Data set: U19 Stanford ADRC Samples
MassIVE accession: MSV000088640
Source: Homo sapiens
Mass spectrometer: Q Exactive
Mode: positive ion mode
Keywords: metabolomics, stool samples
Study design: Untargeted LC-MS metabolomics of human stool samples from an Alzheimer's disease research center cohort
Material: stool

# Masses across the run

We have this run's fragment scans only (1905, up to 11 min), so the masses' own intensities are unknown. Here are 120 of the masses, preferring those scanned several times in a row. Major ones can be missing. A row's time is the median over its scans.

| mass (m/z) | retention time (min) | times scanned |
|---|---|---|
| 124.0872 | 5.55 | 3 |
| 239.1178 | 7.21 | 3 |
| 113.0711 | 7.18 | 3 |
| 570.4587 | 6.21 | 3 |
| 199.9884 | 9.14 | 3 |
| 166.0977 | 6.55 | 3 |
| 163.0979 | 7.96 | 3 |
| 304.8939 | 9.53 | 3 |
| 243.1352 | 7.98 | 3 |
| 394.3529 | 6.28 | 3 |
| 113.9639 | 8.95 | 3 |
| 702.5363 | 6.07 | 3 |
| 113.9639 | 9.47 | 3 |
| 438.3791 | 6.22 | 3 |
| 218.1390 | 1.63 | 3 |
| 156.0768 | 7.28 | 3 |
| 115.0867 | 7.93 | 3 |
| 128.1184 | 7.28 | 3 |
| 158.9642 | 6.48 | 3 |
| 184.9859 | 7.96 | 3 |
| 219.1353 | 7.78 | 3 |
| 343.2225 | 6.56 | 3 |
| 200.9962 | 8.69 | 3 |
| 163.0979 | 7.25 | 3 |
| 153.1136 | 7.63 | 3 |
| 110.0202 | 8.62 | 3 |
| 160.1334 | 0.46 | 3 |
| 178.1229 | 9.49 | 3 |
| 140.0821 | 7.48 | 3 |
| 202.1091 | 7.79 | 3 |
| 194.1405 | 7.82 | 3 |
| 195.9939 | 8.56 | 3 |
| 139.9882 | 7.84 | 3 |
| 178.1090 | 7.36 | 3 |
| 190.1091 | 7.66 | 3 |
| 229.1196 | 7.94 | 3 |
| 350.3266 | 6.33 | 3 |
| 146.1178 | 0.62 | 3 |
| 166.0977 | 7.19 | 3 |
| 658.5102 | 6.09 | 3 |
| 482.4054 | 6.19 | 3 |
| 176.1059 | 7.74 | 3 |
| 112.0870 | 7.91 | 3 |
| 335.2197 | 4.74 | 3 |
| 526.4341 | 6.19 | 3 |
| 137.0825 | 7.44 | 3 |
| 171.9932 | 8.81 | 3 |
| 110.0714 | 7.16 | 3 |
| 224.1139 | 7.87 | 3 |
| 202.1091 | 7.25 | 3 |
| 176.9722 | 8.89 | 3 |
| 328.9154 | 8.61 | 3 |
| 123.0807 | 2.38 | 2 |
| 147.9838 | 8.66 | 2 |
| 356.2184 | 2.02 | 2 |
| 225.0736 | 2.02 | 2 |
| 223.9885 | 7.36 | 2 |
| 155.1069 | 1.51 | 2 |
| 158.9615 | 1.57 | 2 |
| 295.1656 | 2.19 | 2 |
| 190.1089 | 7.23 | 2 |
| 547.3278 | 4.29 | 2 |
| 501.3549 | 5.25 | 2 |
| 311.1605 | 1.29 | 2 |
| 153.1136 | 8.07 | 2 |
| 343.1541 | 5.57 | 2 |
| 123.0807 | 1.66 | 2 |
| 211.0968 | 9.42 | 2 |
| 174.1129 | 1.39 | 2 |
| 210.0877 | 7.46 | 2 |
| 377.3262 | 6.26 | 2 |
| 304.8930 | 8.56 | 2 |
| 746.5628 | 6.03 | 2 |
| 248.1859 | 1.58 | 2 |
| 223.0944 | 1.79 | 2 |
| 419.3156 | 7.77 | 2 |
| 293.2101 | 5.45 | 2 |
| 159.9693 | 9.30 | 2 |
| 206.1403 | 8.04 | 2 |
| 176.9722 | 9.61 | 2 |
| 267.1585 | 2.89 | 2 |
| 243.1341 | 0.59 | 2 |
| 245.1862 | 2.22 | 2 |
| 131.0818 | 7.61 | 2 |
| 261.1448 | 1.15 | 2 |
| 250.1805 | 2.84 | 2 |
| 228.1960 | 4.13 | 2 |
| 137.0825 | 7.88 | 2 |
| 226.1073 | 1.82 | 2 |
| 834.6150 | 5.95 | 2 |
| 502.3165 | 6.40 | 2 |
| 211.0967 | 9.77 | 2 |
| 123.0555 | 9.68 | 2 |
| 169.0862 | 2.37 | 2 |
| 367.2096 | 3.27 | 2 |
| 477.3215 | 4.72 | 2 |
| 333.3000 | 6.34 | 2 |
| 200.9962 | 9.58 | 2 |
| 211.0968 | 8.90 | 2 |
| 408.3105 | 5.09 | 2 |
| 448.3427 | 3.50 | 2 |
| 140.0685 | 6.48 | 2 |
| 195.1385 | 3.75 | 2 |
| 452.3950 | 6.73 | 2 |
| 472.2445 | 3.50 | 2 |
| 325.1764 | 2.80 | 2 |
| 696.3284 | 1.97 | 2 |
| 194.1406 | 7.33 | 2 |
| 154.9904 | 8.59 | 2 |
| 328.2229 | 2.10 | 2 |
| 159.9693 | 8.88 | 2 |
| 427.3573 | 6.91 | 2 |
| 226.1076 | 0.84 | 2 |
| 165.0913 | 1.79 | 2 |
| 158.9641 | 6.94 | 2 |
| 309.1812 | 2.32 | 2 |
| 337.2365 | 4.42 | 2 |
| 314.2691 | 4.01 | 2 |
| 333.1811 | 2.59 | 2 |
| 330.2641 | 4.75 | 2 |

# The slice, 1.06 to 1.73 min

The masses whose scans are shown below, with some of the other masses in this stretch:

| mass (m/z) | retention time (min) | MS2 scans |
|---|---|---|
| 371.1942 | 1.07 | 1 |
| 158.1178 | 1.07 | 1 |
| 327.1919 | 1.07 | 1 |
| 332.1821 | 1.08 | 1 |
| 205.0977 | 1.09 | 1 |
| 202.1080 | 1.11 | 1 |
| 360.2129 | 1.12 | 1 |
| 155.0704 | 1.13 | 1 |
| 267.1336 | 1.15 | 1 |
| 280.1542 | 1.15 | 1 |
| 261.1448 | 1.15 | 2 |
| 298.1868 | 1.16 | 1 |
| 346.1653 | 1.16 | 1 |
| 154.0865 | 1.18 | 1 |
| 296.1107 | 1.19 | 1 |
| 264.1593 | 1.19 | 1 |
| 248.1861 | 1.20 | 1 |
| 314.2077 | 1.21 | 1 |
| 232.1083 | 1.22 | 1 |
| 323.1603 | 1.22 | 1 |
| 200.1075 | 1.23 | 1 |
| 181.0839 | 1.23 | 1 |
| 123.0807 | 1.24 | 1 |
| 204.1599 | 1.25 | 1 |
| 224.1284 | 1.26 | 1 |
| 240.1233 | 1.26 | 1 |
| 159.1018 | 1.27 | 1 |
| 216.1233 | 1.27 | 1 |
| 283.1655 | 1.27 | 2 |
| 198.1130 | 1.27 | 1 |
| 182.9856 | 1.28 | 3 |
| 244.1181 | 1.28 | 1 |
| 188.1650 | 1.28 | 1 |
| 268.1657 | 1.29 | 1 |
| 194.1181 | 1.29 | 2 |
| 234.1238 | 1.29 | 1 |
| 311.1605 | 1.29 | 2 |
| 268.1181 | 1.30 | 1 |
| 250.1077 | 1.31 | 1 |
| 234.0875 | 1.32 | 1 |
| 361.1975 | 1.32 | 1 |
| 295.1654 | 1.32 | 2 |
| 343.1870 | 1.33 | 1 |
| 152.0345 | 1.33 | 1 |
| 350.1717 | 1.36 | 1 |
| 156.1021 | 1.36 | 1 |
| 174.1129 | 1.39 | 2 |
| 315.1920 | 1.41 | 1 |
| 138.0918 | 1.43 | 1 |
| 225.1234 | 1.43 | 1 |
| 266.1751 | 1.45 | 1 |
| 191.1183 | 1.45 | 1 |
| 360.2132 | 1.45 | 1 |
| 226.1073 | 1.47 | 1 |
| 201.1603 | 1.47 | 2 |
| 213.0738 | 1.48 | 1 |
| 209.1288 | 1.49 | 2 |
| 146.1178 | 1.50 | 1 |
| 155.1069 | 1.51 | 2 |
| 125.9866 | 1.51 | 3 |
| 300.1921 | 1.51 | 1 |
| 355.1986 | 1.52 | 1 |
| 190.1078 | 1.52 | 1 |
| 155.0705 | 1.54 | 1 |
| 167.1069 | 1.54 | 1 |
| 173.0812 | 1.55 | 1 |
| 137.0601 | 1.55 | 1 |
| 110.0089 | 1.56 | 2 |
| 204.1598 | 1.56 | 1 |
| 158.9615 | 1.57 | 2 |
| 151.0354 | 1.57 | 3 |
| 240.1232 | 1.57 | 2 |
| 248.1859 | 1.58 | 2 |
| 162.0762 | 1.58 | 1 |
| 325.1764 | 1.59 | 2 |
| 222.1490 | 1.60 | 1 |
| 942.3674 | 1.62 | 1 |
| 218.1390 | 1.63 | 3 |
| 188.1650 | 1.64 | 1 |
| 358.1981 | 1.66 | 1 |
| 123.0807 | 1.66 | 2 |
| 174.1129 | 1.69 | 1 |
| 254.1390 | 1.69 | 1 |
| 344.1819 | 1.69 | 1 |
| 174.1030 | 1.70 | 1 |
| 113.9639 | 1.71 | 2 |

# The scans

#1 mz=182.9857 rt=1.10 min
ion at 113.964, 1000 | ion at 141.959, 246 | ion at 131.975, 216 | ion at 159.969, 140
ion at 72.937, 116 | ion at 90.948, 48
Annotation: Likely inorganic or metal-containing ion.

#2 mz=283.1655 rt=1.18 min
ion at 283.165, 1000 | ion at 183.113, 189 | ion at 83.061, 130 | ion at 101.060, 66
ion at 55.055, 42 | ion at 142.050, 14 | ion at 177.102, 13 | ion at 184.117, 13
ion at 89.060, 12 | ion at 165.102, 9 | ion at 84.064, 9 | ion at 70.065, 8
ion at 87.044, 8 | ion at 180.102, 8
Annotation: Ion formula probably C14H23N2O4+.
Ranked candidates for C14H23N2O4 [M]+:
- Cc1n(CCCCC(=O)O)cc[n+]1CCCCC(=O)O (in silico), p=0.16
- none of these, p=0.84
Peak formulas, by exact mass:
- 283.165 C14H23N2O4+ precursor
- 183.113 C9H15N2O2+
- 180.102 C10H14NO2+
- 177.102 C10H13N2O+
- 165.102 C9H13N2O+
- 142.050 C6H8NO3+
- 101.060 C5H9O2+
- 87.044 C4H7O2+
- 83.061 C4H7N2+
- 70.065 C4H8N+
- 55.055 C4H7+

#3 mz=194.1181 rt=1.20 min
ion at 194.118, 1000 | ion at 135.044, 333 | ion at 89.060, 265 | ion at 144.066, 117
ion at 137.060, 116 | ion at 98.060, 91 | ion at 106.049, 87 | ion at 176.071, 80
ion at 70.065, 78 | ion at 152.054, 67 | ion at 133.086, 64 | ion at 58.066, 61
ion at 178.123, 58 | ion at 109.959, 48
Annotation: Ion C11H16NO2+, likely [M+H]+ of C11H15NO2; structure open.
Peak formulas, by exact mass:
- 194.118 C11H16NO2+ precursor
- 137.060 C8H9O2+ (C3H7N lost)
- 135.044 C8H7O2+ (C3H9N lost)
- 98.060 C5H8NO+ (C6H8O lost)
- 70.065 C4H8N+
- 58.066 C3H8N+

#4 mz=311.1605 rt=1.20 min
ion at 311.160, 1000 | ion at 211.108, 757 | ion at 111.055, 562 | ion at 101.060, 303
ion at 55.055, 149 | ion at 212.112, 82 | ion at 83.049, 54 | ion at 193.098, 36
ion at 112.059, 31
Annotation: Composition C15H23N2O5+; not identified further. A better scan would help confirm this.
Peak formulas, by exact mass:
- 311.160 C15H23N2O5+ precursor
- 211.108 C10H15N2O3+
- 193.098 C10H13N2O2+
- 111.055 C5H7N2O+
- 101.060 C5H9O2+
- 83.049 C5H7O+
- 55.055 C4H7+

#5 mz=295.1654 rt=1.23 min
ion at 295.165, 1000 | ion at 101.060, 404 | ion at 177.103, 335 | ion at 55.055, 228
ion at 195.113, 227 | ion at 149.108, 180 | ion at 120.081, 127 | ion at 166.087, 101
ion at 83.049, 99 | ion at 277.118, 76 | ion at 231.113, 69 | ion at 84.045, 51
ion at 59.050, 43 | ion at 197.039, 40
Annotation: Ion C15H23N2O4+, likely [M+H]+ of C15H22N2O4; structure open. A better scan would help confirm this.
Ranked candidates for C15H22N2O4 [M+H]+:
- Ile-Tyr, CCC(C)C(N)C(=O)NC(Cc1ccc(O)cc1)C(=O)O, p=0.06
- H-Leu-Tyr-OH, CC(C)CC(N)C(=O)NC(Cc1ccc(O)cc1)C(=O)O, p=0.04
- none of these, p=0.90
Peak formulas, by exact mass:
- 295.165 C15H23N2O4+ precursor
- 231.113 C13H15N2O2+
- 195.113 C10H15N2O2+
- 177.103 C10H13N2O+
- 166.087 C9H12NO2+
- 149.108 C9H13N2+
- 120.081 C8H10N+
- 101.060 C5H9O2+
- 84.045 C4H6NO+
- 83.049 C5H7O+
- 59.050 C3H7O+
- 55.055 C4H7+

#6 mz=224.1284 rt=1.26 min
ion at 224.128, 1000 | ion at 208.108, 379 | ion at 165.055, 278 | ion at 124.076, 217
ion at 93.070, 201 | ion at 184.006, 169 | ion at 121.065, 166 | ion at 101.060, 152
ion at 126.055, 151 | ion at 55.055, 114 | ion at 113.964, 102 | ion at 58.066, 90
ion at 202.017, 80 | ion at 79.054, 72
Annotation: Ion formula probably C12H18NO3+.
Peak formulas, by exact mass:
- 224.128 C12H18NO3+ precursor
- 165.055 C9H9O3+ (C3H9N lost)
- 126.055 C6H8NO2+ (C6H10O lost)
- 124.076 C7H10NO+
- 121.065 C8H9O+
- 101.060 C5H9O2+
- 93.070 C7H9+
- 79.054 C6H7+
- 58.066 C3H8N+
- 55.055 C4H7+

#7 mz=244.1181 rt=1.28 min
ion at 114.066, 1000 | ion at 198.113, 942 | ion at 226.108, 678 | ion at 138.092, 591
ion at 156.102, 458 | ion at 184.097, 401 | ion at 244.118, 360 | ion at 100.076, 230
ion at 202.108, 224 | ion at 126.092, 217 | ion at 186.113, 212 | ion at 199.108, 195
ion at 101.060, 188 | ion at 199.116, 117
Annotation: Ion C11H18NO5+, likely [M+H]+ of C11H17NO5; structure open. Class: Carboxylic acids and derivatives.
Ranked candidates for C11H17NO5 [M+H]+:
- CC(C)C(NC(=O)CC=CCC(=O)O)C(=O)O (in silico), p=0.14
- none of these, p=0.86
Peak formulas, by exact mass:
- 244.118 C11H18NO5+ precursor
- 226.108 C11H16NO4+ (H2O lost)
- 202.108 C9H16NO4+ (C2H2O lost)
- 198.113 C10H16NO3+ (CH2O2 lost)
- 186.113 C9H16NO3+ (C2H2O2 lost)
- 184.097 C9H14NO3+ (C2H4O2 lost)
- 156.102 C8H14NO2+ (C3H4O3 lost)
- 138.092 C8H12NO+
- 126.092 C7H12NO+
- 101.060 C5H9O2+
- 100.076 C5H10NO+

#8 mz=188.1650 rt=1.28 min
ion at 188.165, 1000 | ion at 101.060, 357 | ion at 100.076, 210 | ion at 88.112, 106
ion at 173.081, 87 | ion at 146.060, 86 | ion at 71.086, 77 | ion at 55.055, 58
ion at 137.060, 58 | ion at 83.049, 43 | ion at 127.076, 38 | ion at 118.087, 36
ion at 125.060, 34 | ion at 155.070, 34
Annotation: Ion C10H22NO2+, likely [M+H]+ of C10H21NO2; structure open.
Peak formulas, by exact mass:
- 188.165 C10H22NO2+ precursor
- 118.087 C5H12NO2+ (C5H10 lost)
- 101.060 C5H9O2+ (C5H13N lost)
- 100.076 C5H10NO+ (C5H12O lost)
- 88.112 C5H14N+
- 83.049 C5H7O+
- 71.086 C5H11+
- 55.055 C4H7+

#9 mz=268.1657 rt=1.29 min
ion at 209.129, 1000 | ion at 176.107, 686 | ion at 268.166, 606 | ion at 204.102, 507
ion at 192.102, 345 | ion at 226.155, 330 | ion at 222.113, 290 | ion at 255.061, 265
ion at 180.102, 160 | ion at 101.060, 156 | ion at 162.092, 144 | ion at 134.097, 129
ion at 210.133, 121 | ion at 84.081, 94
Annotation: Composition C13H22N3O3+; not identified further.
Peak formulas, by exact mass:
- 268.166 C13H22N3O3+ precursor
- 226.155 C11H20N3O2+ (C2H2O lost)
- 222.113 C12H16NO3+ (CH6N2 lost)
- 209.129 C11H17N2O2+ (C2H5NO lost)
- 204.102 C12H14NO2+
- 192.102 C11H14NO2+ (C2H8N2O lost)
- 180.102 C10H14NO2+ (C3H8N2O lost)
- 176.107 C11H14NO+ (C2H8N2O2 lost)
- 162.092 C10H12NO+
- 134.097 C9H12N+
- 101.060 C5H9O2+
- 84.081 C5H10N+

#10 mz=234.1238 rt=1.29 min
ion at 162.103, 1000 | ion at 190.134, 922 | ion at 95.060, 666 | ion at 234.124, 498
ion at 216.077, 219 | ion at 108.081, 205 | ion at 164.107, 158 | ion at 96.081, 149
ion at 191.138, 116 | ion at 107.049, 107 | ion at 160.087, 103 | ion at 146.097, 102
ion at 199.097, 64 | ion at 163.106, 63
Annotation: Ion C12H16N3O2+, likely [M+H]+ of C12H15N3O2; structure open.
Peak formulas, by exact mass:
- 234.124 C12H16N3O2+ precursor
- 190.134 C11H16N3+ (CO2 lost)
- 164.107 C10H14NO+ (C2H2N2O lost)
- 162.103 C9H12N3+ (C3H4O2 lost)
- 160.087 C9H10N3+ (C3H6O2 lost)
- 146.097 C10H12N+ (C2H4N2O2 lost)
- 108.081 C7H10N+
- 107.049 C7H7O+
- 96.081 C6H10N+
- 95.060 C5H7N2+

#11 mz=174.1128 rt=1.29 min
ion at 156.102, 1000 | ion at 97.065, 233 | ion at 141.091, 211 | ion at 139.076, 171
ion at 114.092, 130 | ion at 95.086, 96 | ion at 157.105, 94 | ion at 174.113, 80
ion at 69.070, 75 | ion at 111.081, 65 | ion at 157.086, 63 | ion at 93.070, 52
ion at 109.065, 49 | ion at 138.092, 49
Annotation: Composition C8H16NO3+; not identified further.
Peak formulas, by exact mass:
- 174.113 C8H16NO3+ precursor
- 157.086 C8H13O3+ (NH3 lost)
- 156.102 C8H14NO2+ (H2O lost)
- 139.076 C8H11O2+ (H2O + NH3 lost)
- 138.092 C8H12NO+ (2 H2O lost)
- 114.092 C6H12NO+ (C2H4O2 lost)
- 111.081 C7H11O+ (CH5NO2 lost)
- 109.065 C7H9O+
- 97.065 C6H9O+ (C2H7NO2 lost)
- 95.086 C7H11+ (CH5NO3 lost)
- 93.070 C7H9+
- 69.070 C5H9+

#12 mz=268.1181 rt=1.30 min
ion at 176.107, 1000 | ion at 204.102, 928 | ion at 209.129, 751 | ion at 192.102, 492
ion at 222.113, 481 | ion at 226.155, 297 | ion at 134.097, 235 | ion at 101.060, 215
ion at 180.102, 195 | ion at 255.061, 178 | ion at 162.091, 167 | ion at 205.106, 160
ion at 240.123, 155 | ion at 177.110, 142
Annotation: Composition C13H18NO5+; not identified further.
Peak formulas, by exact mass:
- 240.123 C12H18NO4+ (CO lost)
- 222.113 C12H16NO3+ (CH2O2 lost)
- 204.102 C12H14NO2+ (CH2O2 + H2O lost)
- 192.102 C11H14NO2+ (C2H4O3 lost)
- 180.102 C10H14NO2+ (C3H4O3 lost)
- 176.107 C11H14NO+ (C2H4O4 lost)
- 162.091 C10H12NO+
- 134.097 C9H12N+
- 101.060 C5H9O2+

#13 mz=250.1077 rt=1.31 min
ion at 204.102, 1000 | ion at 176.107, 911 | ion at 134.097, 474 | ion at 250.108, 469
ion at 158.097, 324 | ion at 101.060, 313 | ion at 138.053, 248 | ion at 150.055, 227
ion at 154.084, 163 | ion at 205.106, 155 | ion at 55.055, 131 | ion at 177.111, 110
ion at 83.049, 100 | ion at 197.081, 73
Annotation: Composition C13H16NO4+; not identified further.
Peak formulas, by exact mass:
- 250.108 C13H16NO4+ precursor
- 204.102 C12H14NO2+ (CH2O2 lost)
- 197.081 C10H13O4+ (C3H3N lost)
- 176.107 C11H14NO+ (C2H2O3 lost)
- 158.097 C11H12N+ (C2H4O4 lost)
- 150.055 C8H8NO2+
- 134.097 C9H12N+
- 101.060 C5H9O2+
- 83.049 C5H7O+
- 55.055 C4H7+

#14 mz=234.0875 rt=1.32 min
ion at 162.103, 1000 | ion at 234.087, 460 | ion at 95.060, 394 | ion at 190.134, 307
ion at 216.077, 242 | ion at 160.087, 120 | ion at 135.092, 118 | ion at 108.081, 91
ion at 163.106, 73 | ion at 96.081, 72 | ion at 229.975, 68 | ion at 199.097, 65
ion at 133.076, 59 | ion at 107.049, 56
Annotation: Composition C11H12N3O3+; not identified further. A better scan would help confirm this.
Ranked candidates for C11H11N3O3 [M+H]+:
- O=Cc1cccn1C(Cc1cnc[nH]1)C(=O)O (in silico), p=0.15
- none of these, p=0.85
Peak formulas, by exact mass:
- 234.087 C11H12N3O3+ precursor
- 216.077 C11H10N3O2+ (H2O lost)
- 162.103 C9H12N3+ (C2O3 lost)
- 160.087 C9H10N3+ (C2H2O3 lost)
- 135.092 C8H11N2+ (C3HNO3 lost)
- 133.076 C8H9N2+
- 108.081 C7H10N+
- 107.049 C7H7O+
- 95.060 C5H7N2+

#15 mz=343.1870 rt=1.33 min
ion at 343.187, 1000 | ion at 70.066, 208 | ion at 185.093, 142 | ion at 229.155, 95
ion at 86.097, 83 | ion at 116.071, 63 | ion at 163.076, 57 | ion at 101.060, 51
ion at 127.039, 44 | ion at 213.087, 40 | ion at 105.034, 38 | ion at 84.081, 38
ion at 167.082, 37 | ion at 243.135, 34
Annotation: Ion formula probably C16H27N2O6+.
Peak formulas, by exact mass:
- 343.187 C16H27N2O6+ precursor
- 243.135 C11H19N2O4+
- 229.155 C11H21N2O3+
- 213.087 C9H13N2O4+
- 185.093 C8H13N2O3+
- 167.082 C8H11N2O2+
- 163.076 C10H11O2+
- 127.039 C6H7O3+
- 116.071 C5H10NO2+
- 105.034 C7H5O+
- 101.060 C5H9O2+
- 86.097 C5H12N+
- 84.081 C5H10N+
- 70.066 C4H8N+

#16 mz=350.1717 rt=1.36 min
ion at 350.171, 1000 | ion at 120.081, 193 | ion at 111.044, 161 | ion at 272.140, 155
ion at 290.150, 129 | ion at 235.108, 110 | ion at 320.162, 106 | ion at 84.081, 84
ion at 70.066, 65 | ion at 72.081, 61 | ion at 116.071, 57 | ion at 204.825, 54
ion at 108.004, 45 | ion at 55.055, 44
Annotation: Ion formula probably C17H24N3O5+. A better scan would help confirm this.
Ranked candidates for C17H23N3O5 [M+H]+:
- CC(=O)Nc1c([N+](=O)[O-])cc2c(c1N1CCCC1)CC(O)C(C)(C)O2, p=0.24
- none of these, p=0.76
Peak formulas, by exact mass:
- 350.171 C17H24N3O5+ precursor
- 320.162 C16H22N3O4+ (CH2O lost)
- 290.150 C15H20N3O3+ (C2H4O2 lost)
- 272.140 C15H18N3O2+ (C2H6O3 lost)
- 235.108 C12H15N2O3+
- 120.081 C8H10N+
- 116.071 C5H10NO2+
- 111.044 C6H7O2+
- 84.081 C5H10N+
- 72.081 C4H10N+
- 70.066 C4H8N+
- 55.055 C4H7+

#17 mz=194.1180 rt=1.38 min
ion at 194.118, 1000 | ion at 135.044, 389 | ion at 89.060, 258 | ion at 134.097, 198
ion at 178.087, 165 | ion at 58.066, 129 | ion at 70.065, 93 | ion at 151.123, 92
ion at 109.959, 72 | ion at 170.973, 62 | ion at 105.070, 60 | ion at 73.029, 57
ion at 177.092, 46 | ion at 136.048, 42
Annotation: Ion C11H16NO2+, likely [M+H]+ of C11H15NO2; structure open.
Peak formulas, by exact mass:
- 194.118 C11H16NO2+ precursor
- 178.087 C10H12NO2+ (CH4 lost)
- 177.092 C11H13O2+ (NH3 lost)
- 135.044 C8H7O2+ (C3H9N lost)
- 134.097 C9H12N+ (C2H4O2 lost)
- 105.070 C8H9+ (C3H7NO2 lost)
- 73.029 C3H5O2+
- 70.065 C4H8N+
- 58.066 C3H8N+

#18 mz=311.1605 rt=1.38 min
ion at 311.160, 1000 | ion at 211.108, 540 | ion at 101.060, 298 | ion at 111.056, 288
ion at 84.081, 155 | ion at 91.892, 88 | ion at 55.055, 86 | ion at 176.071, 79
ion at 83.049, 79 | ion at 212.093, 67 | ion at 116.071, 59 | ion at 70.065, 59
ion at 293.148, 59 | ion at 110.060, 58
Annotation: Ion formula probably C15H23N2O5+. A better scan would help confirm this.
Peak formulas, by exact mass:
- 311.160 C15H23N2O5+ precursor
- 212.093 C10H14NO4+ (C5H9NO lost)
- 211.108 C10H15N2O3+
- 176.071 C10H10NO2+
- 116.071 C5H10NO2+
- 111.056 C5H7N2O+
- 110.060 C6H8NO+
- 101.060 C5H9O2+
- 84.081 C5H10N+
- 83.049 C5H7O+
- 70.065 C4H8N+
- 55.055 C4H7+

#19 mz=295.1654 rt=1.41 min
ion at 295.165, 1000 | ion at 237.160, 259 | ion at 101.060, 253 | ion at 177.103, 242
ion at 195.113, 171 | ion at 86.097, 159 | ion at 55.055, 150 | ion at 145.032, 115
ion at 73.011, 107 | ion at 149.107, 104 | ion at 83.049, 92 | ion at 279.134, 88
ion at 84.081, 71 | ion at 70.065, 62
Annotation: Ion C15H23N2O4+, likely [M+H]+ of C15H22N2O4; structure open.
Peak formulas, by exact mass:
- 295.165 C15H23N2O4+ precursor
- 279.134 C14H19N2O4+ (CH4 lost)
- 237.160 C13H21N2O2+ (C2H2O2 lost)
- 195.113 C10H15N2O2+
- 177.103 C10H13N2O+
- 149.107 C9H13N2+
- 101.060 C5H9O2+
- 86.097 C5H12N+
- 84.081 C5H10N+
- 83.049 C5H7O+
- 70.065 C4H8N+
- 55.055 C4H7+

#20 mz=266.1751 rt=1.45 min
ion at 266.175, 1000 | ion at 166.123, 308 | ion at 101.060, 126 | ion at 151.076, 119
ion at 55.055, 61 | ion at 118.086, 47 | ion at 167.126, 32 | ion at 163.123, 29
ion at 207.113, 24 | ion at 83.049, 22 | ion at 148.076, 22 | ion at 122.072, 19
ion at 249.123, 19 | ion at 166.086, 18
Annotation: Ion C15H24NO3+, likely [M+H]+ of C15H23NO3; structure open.
Peak formulas, by exact mass:
- 266.175 C15H24NO3+ precursor
- 166.123 C10H16NO+
- 166.086 C9H12NO2+
- 151.076 C9H11O2+
- 148.076 C9H10NO+
- 118.086 C5H12NO2+
- 101.060 C5H9O2+
- 83.049 C5H7O+
- 55.055 C4H7+

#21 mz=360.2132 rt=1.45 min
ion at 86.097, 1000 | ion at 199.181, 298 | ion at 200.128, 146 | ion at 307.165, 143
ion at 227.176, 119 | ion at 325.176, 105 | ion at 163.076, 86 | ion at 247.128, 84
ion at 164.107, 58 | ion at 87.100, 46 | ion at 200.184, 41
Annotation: Tentatively Leu-Leu-Asp, CC(C)CC(N)C(=O)NC(CC(C)C)C(=O)NC(CC(=O)O)C(=O)O or a related isomer (C16H29N3O6, [M+H]+).
Ranked candidates for C16H29N3O6 [M+H]+:
- Leu-Leu-Asp, CC(C)CC(N)C(=O)NC(CC(C)C)C(=O)NC(CC(=O)O)C(=O)O, p=0.26
- Leu-Ile-Asp, CCC(C)C(NC(=O)C(N)CC(C)C)C(=O)NC(CC(=O)O)C(=O)O, p=0.07
- Ile-Leu-Asp, CCC(C)C(N)C(=O)NC(CC(C)C)C(=O)NC(CC(=O)O)C(=O)O, p=0.05
- Ile-Ile-Asp, CCC(C)C(N)C(=O)NC(C(=O)NC(CC(=O)O)C(=O)O)C(C)CC, p=0.05
- none of these, p=0.57
Peak formulas, by exact mass:
- 325.176 C16H25N2O5+ (H2O + NH3 lost)
- 307.165 C16H23N2O4+ (2 H2O + NH3 lost)
- 247.128 C10H19N2O5+
- 227.176 C12H23N2O2+
- 200.128 C10H18NO3+
- 199.181 C11H23N2O+
- 164.107 C10H14NO+
- 163.076 C10H11O2+
- 86.097 C5H12N+

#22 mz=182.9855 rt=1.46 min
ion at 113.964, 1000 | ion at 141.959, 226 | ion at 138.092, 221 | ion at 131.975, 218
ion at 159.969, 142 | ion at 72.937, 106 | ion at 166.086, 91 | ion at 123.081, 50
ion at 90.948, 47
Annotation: Likely inorganic or metal-containing ion.

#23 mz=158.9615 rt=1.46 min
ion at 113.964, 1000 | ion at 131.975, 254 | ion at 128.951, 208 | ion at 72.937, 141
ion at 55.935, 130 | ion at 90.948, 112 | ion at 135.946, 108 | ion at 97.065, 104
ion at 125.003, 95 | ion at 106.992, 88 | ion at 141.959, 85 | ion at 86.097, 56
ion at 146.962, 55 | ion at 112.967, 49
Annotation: Likely salt cluster ion.

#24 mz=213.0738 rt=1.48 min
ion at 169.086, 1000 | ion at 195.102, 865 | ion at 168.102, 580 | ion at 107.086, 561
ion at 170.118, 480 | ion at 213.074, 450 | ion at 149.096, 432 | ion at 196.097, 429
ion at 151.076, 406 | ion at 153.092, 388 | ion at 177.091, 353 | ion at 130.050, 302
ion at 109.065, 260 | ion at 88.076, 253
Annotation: Unknown.

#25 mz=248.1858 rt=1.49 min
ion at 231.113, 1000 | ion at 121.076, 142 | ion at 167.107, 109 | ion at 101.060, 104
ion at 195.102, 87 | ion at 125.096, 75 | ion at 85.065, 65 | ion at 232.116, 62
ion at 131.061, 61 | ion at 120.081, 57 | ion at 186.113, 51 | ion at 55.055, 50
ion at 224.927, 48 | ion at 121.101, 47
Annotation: Ion formula probably C12H26NO4+. Some main peaks are unassigned, so the spectrum may be mixed.

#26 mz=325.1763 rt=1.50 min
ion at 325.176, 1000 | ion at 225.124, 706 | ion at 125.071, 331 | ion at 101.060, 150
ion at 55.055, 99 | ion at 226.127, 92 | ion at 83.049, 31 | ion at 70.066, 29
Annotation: Ion formula probably C16H25N2O5+. A better scan would help confirm this.
Peak formulas, by exact mass:
- 325.176 C16H25N2O5+ precursor
- 225.124 C11H17N2O3+
- 125.071 C6H9N2O+
- 101.060 C5H9O2+
- 83.049 C5H7O+
- 70.066 C4H8N+
- 55.055 C4H7+

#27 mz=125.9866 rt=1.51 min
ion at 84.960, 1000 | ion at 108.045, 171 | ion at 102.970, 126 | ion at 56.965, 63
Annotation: Likely calcium adduct ion: CaC3H4NO2+.

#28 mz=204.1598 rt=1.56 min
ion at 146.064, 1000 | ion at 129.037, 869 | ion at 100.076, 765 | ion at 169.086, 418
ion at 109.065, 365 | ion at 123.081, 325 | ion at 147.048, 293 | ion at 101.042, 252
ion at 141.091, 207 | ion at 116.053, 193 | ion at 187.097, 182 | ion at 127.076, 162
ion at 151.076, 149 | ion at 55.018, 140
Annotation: Ion formula probably C10H22NO3+. The call may need more than this one scan. Some main peaks are unassigned, so the spectrum may be mixed.

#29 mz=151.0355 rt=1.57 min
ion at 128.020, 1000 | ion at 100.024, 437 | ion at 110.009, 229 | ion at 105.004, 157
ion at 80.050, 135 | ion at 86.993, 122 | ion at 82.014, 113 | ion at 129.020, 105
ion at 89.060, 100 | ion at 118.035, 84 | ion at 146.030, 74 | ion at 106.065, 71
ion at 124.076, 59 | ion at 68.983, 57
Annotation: Likely magnesium adduct ion: MgC5H7N2O2+.

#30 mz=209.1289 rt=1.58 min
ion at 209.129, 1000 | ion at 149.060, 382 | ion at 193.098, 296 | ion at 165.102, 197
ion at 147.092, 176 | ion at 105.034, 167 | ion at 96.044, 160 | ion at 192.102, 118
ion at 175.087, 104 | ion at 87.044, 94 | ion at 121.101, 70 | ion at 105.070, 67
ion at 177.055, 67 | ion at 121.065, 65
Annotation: Ion formula probably C11H17N2O2+.
Peak formulas, by exact mass:
- 209.129 C11H17N2O2+ precursor
- 193.098 C10H13N2O2+ (CH4 lost)
- 192.102 C11H14NO2+ (NH3 lost)
- 175.087 C10H11N2O+
- 165.102 C9H13N2O+ (C2H4O lost)
- 149.060 C9H9O2+ (C2H8N2 lost)
- 147.092 C9H11N2+ (C2H6O2 lost)
- 121.101 C9H13+ (C2H4N2O2 lost)
- 121.065 C8H9O+ (C3H8N2O lost)
- 105.070 C8H9+
- 105.034 C7H5O+
- 96.044 C5H6NO+
- 87.044 C4H7O2+

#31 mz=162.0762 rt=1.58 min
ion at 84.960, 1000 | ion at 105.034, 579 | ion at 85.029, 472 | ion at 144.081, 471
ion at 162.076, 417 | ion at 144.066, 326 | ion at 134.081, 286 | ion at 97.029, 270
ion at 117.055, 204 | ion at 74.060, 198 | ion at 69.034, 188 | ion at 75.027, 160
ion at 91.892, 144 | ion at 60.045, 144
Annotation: Composition C6H12NO4+; not identified further.

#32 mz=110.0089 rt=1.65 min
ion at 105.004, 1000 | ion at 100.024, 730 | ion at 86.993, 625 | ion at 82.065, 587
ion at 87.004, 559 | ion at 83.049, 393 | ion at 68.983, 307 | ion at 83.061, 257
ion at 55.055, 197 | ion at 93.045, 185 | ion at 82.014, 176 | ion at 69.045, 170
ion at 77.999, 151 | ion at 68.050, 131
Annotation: Likely magnesium adduct ion: MgC3H4NO2+.

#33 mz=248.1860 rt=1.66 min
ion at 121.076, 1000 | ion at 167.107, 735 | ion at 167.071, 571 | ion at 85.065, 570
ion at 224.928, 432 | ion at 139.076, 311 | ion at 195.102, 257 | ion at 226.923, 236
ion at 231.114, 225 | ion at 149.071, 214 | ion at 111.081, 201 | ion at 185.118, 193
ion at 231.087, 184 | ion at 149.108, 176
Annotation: Ion formula probably C12H26NO4+. Some main peaks are unassigned, so the spectrum may be mixed.

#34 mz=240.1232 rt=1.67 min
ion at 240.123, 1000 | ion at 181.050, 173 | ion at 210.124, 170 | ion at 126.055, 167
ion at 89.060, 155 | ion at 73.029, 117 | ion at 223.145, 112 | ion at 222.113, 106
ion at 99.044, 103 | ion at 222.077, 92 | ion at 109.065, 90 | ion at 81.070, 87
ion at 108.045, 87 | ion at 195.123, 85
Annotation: Ion formula probably C12H18NO4+.
Peak formulas, by exact mass:
- 240.123 C12H18NO4+ precursor
- 222.113 C12H16NO3+ (H2O lost)
- 181.050 C9H9O4+ (C3H9N lost)
- 126.055 C6H8NO2+
- 109.065 C7H9O+
- 108.045 C6H6NO+
- 99.044 C5H7O2+
- 89.060 C4H9O2+
- 81.070 C6H9+
- 73.029 C3H5O2+

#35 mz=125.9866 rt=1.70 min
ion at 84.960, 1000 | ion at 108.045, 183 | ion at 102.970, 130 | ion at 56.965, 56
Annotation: Likely calcium adduct ion: CaC3H4NO2+.

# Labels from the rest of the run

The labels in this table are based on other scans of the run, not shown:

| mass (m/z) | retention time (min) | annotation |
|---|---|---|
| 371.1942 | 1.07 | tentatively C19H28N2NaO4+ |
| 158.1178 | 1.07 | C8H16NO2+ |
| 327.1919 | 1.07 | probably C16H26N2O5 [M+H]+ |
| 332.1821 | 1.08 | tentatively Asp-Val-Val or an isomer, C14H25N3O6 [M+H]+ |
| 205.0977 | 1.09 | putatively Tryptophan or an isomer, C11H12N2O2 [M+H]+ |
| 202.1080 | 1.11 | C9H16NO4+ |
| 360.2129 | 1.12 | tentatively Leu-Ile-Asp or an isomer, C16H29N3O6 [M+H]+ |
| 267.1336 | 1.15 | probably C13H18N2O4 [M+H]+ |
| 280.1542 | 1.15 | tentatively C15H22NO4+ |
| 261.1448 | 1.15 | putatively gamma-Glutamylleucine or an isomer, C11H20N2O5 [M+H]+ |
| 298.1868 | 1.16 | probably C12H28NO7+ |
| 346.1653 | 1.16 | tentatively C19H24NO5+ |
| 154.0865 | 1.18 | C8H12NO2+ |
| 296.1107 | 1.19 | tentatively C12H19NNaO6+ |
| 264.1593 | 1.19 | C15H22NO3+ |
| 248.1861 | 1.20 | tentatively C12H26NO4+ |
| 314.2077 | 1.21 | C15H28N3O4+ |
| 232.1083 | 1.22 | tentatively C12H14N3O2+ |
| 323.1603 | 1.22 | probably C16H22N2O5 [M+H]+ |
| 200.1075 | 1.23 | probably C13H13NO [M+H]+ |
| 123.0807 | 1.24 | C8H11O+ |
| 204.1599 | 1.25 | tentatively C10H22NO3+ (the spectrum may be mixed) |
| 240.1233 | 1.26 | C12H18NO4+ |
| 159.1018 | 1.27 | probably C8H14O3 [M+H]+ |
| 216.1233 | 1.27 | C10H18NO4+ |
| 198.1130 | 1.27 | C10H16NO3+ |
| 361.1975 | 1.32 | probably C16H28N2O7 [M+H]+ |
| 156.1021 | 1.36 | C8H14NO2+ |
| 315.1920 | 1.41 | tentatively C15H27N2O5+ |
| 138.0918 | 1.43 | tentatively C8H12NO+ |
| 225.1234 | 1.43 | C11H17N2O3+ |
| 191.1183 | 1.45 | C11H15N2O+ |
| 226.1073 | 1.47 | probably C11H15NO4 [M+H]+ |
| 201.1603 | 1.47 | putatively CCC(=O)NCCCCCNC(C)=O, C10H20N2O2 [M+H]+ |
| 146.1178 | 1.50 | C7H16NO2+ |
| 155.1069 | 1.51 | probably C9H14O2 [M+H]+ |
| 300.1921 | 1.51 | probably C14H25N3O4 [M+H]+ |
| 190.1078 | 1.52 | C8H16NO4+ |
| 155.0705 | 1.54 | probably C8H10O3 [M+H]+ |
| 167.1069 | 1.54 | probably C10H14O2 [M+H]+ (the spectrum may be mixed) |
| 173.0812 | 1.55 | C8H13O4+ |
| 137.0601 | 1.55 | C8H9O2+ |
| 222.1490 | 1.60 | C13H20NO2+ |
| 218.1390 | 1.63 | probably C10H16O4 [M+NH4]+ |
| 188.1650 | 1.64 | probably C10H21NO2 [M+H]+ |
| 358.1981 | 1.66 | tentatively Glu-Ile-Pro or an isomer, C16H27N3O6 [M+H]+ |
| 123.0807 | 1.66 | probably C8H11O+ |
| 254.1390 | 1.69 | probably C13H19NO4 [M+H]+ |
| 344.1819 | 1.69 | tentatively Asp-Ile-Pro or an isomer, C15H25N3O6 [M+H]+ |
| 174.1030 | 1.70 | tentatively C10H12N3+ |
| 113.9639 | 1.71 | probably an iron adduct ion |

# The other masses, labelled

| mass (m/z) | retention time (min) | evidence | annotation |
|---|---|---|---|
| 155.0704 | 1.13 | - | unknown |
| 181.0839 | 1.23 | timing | probably [M+Na]+ of the molecule that gives 159.1018 (C8H14O3) |
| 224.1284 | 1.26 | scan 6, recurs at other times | tentatively C12H18NO3+ (perhaps background, or a peak's tail) |
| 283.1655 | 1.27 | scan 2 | tentatively C14H23N2O4+ |
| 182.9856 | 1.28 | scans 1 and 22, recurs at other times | probably an inorganic or metal-containing ion (perhaps background, or a peak's tail) |
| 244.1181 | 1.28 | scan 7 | probably C11H17NO5 [M+H]+ |
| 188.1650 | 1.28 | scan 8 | probably C10H21NO2 [M+H]+ |
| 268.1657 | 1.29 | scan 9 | C13H22N3O3+ |
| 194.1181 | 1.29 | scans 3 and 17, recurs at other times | probably C11H15NO2 [M+H]+ (perhaps background, or a peak's tail) |
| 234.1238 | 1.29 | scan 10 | probably C12H15N3O2 [M+H]+ |
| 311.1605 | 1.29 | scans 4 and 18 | probably C15H23N2O5+ |
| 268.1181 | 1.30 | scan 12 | C13H18NO5+ |
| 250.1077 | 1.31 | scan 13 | C13H16NO4+ |
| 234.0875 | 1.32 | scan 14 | probably C11H12N3O3+ |
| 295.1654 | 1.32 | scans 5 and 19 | probably C15H22N2O4 [M+H]+ |
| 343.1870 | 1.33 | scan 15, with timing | probably [M+H-H2O]+ of the molecule that gives 361.1975 (C16H28N2O7) |
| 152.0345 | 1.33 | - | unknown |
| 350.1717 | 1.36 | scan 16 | tentatively C17H24N3O5+ |
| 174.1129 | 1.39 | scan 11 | C8H16NO3+ |
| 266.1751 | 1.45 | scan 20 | probably C15H23NO3 [M+H]+ |
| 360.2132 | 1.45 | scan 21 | tentatively Leu-Leu-Asp or an isomer, C16H29N3O6 [M+H]+ |
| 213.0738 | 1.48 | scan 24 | unknown |
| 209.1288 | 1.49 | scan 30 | tentatively C11H17N2O2+ |
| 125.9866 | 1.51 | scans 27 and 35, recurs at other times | probably a calcium adduct ion (perhaps background, or a peak's tail) |
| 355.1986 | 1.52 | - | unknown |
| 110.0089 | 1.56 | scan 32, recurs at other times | probably a magnesium adduct ion (perhaps background, or a peak's tail) |
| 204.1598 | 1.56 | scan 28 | tentatively C10H22NO3+ (the spectrum may be mixed) |
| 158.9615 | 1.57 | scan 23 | probably a salt cluster ion |
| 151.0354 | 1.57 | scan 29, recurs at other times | probably a magnesium adduct ion (perhaps background, or a peak's tail) |
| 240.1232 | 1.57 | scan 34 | tentatively C12H18NO4+ |
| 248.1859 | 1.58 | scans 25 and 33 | tentatively C12H26NO4+ (the spectrum may be mixed) |
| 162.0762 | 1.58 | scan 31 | probably C6H12NO4+ |
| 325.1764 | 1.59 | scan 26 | tentatively C16H25N2O5+ |
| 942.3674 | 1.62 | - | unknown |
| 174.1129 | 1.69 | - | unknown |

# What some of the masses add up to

- At 1.27 min, 2 masses probably come from one molecule, C8H14O3: 159.1018 [M+H]+ and 181.0839 [M+Na]+.
- At 1.32 min, 2 masses probably come from one molecule, C16H28N2O7: 361.1975 [M+H]+ and 343.1870 [M+H-H2O]+.